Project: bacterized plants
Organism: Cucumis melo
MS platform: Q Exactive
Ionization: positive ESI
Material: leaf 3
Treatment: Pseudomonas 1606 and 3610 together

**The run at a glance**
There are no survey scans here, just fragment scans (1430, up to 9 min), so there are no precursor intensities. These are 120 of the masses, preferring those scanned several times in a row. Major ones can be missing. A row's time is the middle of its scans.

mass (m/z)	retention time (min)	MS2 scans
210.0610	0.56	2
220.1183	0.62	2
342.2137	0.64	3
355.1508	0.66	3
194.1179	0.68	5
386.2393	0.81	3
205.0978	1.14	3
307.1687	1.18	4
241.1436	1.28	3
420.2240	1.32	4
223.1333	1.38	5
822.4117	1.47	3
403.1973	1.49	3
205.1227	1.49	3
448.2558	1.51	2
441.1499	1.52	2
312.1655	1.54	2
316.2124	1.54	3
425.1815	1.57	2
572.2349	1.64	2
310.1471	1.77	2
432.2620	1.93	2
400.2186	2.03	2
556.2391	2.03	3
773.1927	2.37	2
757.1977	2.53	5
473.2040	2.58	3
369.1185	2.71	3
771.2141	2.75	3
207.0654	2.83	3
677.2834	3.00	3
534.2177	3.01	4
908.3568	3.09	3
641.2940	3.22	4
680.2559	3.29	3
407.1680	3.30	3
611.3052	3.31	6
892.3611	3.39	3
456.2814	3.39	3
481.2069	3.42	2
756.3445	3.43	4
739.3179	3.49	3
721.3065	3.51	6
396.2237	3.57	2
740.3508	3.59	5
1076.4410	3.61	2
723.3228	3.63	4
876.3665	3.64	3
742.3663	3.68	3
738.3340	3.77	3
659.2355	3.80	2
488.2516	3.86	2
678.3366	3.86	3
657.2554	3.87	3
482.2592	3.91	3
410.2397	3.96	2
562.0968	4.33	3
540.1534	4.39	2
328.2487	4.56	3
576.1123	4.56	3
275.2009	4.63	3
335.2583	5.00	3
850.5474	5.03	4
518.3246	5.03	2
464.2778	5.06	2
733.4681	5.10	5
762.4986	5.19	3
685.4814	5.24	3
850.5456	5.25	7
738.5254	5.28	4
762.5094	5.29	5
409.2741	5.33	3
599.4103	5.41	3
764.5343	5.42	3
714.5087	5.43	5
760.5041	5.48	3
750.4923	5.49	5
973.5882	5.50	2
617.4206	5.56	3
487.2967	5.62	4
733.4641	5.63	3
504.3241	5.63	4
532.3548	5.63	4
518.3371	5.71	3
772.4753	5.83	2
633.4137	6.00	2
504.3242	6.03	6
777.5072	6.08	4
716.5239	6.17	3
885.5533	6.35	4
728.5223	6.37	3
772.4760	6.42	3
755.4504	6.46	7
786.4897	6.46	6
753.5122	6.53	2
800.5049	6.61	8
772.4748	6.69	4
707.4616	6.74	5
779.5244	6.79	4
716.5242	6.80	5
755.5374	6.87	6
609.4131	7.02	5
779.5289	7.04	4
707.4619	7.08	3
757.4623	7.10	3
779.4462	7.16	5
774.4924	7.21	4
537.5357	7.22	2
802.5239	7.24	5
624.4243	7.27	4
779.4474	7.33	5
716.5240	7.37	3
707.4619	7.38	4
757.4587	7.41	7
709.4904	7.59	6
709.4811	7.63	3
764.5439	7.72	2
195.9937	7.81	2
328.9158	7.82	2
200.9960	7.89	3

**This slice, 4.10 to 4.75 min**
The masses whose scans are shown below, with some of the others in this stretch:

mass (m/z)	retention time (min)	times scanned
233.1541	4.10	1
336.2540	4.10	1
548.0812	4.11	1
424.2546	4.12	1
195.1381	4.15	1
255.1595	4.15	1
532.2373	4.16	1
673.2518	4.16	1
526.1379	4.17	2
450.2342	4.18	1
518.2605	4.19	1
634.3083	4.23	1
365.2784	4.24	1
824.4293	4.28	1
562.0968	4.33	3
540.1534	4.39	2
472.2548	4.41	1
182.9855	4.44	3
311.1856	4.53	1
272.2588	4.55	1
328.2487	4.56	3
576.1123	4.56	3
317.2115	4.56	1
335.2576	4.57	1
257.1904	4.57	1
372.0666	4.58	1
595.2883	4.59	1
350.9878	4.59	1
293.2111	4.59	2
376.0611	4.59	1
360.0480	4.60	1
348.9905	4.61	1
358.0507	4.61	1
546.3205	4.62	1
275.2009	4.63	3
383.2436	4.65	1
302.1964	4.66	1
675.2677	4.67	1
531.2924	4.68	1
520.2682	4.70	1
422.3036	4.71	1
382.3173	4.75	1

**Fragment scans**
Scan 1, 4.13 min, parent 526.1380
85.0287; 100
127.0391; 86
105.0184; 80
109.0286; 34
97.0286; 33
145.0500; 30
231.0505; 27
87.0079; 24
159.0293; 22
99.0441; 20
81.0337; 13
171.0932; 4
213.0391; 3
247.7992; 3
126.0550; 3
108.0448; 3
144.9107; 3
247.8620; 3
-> Low-mass fragments fit 127.0391 C6H7O3+, 109.0286 C6H5O2+, 105.0184 C3H5O4+, 97.0286 C5H5O2+, 85.0287 C4H5O2+. Formula candidates: C23H28NO11S+, score 0.28. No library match.

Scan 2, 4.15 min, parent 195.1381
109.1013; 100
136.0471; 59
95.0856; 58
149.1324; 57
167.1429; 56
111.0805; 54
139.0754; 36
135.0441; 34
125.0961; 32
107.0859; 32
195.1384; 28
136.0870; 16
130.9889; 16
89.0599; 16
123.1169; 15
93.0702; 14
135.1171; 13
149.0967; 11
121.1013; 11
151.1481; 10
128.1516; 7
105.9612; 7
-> Ion formula C12H19O2+; adduct and structure open. (p = 1.00)

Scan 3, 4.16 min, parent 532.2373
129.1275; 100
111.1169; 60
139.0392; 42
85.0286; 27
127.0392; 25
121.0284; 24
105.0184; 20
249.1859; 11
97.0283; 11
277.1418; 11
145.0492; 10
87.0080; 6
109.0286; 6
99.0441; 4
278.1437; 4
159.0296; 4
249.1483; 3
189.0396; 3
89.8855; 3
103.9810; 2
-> Low-mass fragments fit 139.0392 C7H7O3+, 129.1275 C8H17O+, 127.0392 C6H7O3+, 111.1169 C8H15+, 85.0286 C4H5O2+. Formula candidates: C22H39NNaO12+, score 0.18. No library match.

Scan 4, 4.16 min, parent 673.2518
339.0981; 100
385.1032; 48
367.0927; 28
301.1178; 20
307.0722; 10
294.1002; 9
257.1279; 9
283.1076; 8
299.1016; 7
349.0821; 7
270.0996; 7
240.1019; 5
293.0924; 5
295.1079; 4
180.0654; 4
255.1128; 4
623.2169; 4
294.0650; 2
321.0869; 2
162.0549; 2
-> C35H37N4O10+; most likely C35H36N4O10 as [M+H]+. No structure assigned. (p = 0.95) Class: Tetrapyrroles and derivatives.

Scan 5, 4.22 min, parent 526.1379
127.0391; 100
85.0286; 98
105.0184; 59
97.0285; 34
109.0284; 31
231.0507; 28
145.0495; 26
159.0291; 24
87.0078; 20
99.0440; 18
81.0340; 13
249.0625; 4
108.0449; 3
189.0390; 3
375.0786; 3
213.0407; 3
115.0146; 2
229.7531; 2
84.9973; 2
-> Low-mass fragments fit 127.0391 C6H7O3+, 109.0284 C6H5O2+, 105.0184 C3H5O4+, 97.0285 C5H5O2+, 85.0286 C4H5O2+. No confident formula. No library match.

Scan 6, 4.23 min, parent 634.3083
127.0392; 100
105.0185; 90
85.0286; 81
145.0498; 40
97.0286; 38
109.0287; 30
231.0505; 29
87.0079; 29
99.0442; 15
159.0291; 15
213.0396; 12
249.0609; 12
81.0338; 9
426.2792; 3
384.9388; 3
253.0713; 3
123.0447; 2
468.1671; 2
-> Low-mass fragments fit 145.0498 C6H9O4+, 127.0392 C6H7O3+, 105.0185 C3H5O4+, 97.0286 C5H5O2+, 85.0286 C4H5O2+. Formula candidates: C29H48NO14+, score 0.80. Top candidate: [M+NH4]+ of C29H44O14. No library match.

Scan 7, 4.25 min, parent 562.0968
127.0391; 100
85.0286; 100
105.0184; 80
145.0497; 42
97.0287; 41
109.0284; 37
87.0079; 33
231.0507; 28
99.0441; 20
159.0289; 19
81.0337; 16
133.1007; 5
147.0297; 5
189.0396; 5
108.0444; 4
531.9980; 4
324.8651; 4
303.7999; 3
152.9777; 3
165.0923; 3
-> Low-mass fragments fit 127.0391 C6H7O3+, 109.0284 C6H5O2+, 105.0184 C3H5O4+, 97.0287 C5H5O2+, 85.0286 C4H5O2+. Formula candidates: C26H21NNaO12+, score 0.11. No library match.

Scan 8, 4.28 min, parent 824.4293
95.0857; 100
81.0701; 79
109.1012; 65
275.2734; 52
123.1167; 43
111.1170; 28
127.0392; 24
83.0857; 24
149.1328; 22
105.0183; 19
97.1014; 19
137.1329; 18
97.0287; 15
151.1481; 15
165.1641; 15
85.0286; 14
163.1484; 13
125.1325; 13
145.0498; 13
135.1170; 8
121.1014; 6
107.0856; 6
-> Tentative composition C38H66NO18+. (p = 0.63)

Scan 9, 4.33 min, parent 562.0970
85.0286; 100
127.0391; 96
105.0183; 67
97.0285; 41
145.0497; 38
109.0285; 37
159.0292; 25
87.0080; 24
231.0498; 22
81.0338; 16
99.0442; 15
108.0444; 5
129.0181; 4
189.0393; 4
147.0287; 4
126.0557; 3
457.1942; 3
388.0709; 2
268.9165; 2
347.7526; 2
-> Low-mass fragments fit 145.0497 C6H9O4+, 127.0391 C6H7O3+, 105.0183 C3H5O4+, 97.0285 C5H5O2+, 85.0286 C4H5O2+. Formula candidates: C21H25NO15P+, score 0.25; C28H20NO12+, score 0.09. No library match.

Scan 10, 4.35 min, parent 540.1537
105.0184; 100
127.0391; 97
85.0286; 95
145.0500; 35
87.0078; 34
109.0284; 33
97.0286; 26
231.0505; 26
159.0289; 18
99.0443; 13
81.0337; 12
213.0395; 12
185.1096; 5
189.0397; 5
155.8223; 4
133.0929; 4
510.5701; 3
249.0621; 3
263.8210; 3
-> Low-mass fragments fit 127.0391 C6H7O3+, 109.0284 C6H5O2+, 105.0184 C3H5O4+, 87.0078 C3H3O3+, 85.0286 C4H5O2+. Formula candidates: C24H30NO11S+, score 0.27. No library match.

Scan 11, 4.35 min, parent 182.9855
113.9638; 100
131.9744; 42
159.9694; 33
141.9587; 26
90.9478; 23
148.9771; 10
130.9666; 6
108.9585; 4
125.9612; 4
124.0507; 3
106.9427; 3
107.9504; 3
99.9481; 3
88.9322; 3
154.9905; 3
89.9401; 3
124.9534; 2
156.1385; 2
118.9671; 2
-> Reads as inorganic or metal-containing ion. (p = 0.80)

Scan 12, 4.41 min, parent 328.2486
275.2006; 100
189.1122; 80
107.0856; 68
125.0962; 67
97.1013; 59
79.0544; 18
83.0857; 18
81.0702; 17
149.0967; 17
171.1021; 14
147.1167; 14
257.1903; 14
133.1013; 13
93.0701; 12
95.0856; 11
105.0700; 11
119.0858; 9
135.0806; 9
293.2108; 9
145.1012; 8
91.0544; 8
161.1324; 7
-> Ion formula C18H34NO4+; adduct and structure open. (p = 1.00)

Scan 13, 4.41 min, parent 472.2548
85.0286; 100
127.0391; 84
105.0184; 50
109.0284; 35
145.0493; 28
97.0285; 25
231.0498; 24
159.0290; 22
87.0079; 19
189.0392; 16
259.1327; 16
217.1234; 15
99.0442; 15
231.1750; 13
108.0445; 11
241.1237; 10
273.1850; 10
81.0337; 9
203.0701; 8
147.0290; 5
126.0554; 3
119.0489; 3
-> C23H38NO9+; most likely C23H34O9 as [M+NH4]+. No structure assigned. (p = 0.84)

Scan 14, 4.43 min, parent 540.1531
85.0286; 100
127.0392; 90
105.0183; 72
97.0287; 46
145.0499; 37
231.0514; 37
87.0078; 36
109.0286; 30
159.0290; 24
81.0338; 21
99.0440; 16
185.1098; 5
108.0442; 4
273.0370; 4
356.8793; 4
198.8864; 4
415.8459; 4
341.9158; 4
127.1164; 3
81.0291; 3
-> Low-mass fragments fit 145.0499 C6H9O4+, 127.0392 C6H7O3+, 105.0183 C3H5O4+, 97.0287 C5H5O2+, 85.0286 C4H5O2+. No confident formula. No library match.

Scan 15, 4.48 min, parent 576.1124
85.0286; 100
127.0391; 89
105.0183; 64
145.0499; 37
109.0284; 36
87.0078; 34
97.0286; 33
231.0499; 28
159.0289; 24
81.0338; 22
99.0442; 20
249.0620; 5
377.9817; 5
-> Low-mass fragments fit 145.0499 C6H9O4+, 127.0391 C6H7O3+, 109.0284 C6H5O2+, 105.0183 C3H5O4+, 85.0286 C4H5O2+. Formula candidates: C22H27NO15P+, score 0.29. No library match.

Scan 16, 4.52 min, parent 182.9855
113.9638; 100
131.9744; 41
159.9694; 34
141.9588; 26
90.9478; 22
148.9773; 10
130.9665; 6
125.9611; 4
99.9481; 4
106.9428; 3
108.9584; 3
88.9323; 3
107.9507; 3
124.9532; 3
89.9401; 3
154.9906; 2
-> Reads as inorganic or metal-containing ion. (p = 0.80)

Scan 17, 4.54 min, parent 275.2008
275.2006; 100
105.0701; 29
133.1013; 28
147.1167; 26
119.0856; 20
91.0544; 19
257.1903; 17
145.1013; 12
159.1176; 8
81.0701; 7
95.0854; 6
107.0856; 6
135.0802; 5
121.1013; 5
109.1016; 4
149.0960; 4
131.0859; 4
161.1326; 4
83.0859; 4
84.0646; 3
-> Ion formula C18H27O2+; adduct and structure open. (p = 1.00) Class: Fatty Acyls.

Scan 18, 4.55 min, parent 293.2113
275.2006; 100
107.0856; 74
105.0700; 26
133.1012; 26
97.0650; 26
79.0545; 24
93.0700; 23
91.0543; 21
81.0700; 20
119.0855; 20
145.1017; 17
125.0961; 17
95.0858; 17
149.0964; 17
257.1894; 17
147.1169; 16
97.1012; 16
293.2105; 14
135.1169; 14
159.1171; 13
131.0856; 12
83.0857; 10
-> C18H29O3+; most likely C18H28O3 as [M+H]+. No structure assigned. (p = 0.80).
Candidates for C18H28O3 [M+H]+, with the chance of each: 10-OPDA, CCC=CCC1C=CC(=O)C1CCCCCCCC(=O)O 0.08; 8-[3-oxo-2-[(E)-pent-2-enyl]cyclopenten-1-yl]octanoic acid, CCC=CCC1=C(CCCCCCCC(=O)O)CCC1=O 0.08; other 0.84

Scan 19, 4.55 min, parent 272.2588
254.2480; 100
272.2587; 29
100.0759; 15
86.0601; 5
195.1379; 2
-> C16H34NO2+; most likely C16H33NO2 as [M+H]+. No structure assigned. (p = 0.81).
Candidates for C16H33NO2 [M+H]+, with the chance of each: CCCCCCCCCCCCN1CCOC(O)C1 (in silico) 0.11; other 0.89

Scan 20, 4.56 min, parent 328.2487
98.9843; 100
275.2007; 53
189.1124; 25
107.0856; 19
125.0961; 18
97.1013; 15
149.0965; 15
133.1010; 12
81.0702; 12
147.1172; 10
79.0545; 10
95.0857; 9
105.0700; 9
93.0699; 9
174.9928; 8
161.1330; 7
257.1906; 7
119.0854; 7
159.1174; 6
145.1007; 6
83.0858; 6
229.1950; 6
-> Ion formula C18H34NO4+; adduct and structure open. (p = 0.93)

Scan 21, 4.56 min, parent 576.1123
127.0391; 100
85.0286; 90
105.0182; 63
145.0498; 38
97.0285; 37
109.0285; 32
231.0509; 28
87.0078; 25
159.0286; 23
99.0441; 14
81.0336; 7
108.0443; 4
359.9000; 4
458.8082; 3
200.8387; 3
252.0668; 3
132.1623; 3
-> Low-mass fragments fit 145.0498 C6H9O4+, 127.0391 C6H7O3+, 105.0182 C3H5O4+, 97.0285 C5H5O2+, 85.0286 C4H5O2+. Formula candidates: C27H23NNaO12+, score 0.31; C22H27NO15P+, score 0.28. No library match.

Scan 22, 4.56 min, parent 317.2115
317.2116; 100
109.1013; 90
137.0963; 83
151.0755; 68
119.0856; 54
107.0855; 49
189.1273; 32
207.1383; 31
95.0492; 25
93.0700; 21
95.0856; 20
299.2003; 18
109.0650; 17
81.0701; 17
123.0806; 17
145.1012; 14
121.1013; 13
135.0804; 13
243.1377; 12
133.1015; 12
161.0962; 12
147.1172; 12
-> C20H29O3+; most likely C20H28O3 as [M+H]+. No structure assigned. (p = 0.80).
Candidates for C20H28O3 [M+H]+, with the chance of each: hydroxyretinoate, CC(C=CC1=C(C)C(O)CCC1(C)C)=CC=CC(C)=CC(=O)O 0.18; CC(C=CC1=C(C)C(=O)C(O)CC1(C)C)=CC=CC(C)=CCO 0.07; CC(C=CC=C(C)C=CC(=O)C1(C)CC(O)CC1(C)C)=CC=O 0.05; CC(C=CC=C(C)C=CC12OC1(C)CC(O)CC2(C)C)=CC=O (in silico) 0.03; other 0.67

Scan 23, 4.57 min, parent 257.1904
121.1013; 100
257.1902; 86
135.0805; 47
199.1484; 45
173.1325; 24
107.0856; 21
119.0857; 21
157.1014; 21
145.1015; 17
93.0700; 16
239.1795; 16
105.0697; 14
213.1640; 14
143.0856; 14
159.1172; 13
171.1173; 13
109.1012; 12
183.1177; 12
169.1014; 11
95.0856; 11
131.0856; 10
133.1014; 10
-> Elutes with scan 18, and the two masses fit one molecule, C18H28O3, as [M+H]+ there and [M+H-2H2O]+ here. So this ion is probably C18H25O+.

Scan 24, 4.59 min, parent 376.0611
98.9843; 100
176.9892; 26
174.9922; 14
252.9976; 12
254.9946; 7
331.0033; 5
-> Tentative composition C10H26Cl3NO5P+. This ion alone may not settle the call. (p = 0.73)

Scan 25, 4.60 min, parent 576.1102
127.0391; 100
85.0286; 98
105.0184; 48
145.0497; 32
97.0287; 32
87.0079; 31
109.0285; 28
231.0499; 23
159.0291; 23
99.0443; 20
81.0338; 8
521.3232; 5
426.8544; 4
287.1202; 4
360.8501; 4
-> Low-mass fragments fit 127.0391 C6H7O3+, 105.0184 C3H5O4+, 97.0287 C5H5O2+, 87.0079 C3H3O3+, 85.0286 C4H5O2+. No confident formula. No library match.

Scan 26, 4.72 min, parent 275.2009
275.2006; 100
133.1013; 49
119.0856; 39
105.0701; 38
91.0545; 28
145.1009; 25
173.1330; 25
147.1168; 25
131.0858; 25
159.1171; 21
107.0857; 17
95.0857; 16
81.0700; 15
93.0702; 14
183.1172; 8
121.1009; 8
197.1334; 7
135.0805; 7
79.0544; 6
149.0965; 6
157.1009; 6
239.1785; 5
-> Appears at about the same time as scan 18, and the two masses fit one molecule, C18H28O3, as [M+H]+ there and [M+H-H2O]+ here. The ion is then C18H27O2+.

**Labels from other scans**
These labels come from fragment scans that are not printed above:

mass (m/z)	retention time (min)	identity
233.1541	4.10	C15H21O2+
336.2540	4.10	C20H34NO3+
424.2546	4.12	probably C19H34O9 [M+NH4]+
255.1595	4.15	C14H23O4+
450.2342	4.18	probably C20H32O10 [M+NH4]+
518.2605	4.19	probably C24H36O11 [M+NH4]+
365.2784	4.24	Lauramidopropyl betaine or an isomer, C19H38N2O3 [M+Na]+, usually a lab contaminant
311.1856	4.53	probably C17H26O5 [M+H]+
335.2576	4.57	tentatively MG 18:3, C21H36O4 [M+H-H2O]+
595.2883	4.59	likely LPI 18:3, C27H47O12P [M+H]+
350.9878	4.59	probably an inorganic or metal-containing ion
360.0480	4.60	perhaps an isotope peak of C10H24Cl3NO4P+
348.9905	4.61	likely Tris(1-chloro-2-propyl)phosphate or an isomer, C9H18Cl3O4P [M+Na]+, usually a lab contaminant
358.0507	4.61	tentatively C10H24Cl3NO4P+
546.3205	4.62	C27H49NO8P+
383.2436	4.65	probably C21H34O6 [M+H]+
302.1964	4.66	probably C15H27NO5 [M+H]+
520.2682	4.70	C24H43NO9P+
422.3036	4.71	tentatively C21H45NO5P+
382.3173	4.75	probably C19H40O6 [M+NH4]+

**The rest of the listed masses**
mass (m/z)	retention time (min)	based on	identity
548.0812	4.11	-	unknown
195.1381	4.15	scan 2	C12H19O2+
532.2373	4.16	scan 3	unknown
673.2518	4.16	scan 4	probably C35H36N4O10 [M+H]+
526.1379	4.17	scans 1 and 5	unknown
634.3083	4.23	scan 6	unknown
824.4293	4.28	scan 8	tentatively C38H66NO18+
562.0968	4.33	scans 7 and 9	unknown
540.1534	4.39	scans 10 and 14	unknown
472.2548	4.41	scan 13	probably C23H34O9 [M+NH4]+
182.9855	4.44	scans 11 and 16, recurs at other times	probably an inorganic or metal-containing ion (perhaps background, or a peak's tail)
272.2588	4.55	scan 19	probably C16H33NO2 [M+H]+
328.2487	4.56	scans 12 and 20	C18H34NO4+
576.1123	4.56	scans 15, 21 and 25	unknown
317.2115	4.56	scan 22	probably C20H28O3 [M+H]+
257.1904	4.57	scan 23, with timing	probably [M+H-2H2O]+ of the molecule that gives 293.2111 (C18H28O3)
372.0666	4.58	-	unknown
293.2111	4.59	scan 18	probably C18H28O3 [M+H]+
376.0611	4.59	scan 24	tentatively C10H26Cl3NO5P+
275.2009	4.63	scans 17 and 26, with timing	probably [M+H-H2O]+ of the molecule that gives 293.2111 (C18H28O3)
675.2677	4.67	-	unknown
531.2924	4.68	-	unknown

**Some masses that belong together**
- At 4.59 min, 3 masses probably come from one molecule, C18H28O3: 293.2111 [M+H]+, 275.2009 [M+H-H2O]+ and 257.1904 [M+H-2H2O]+.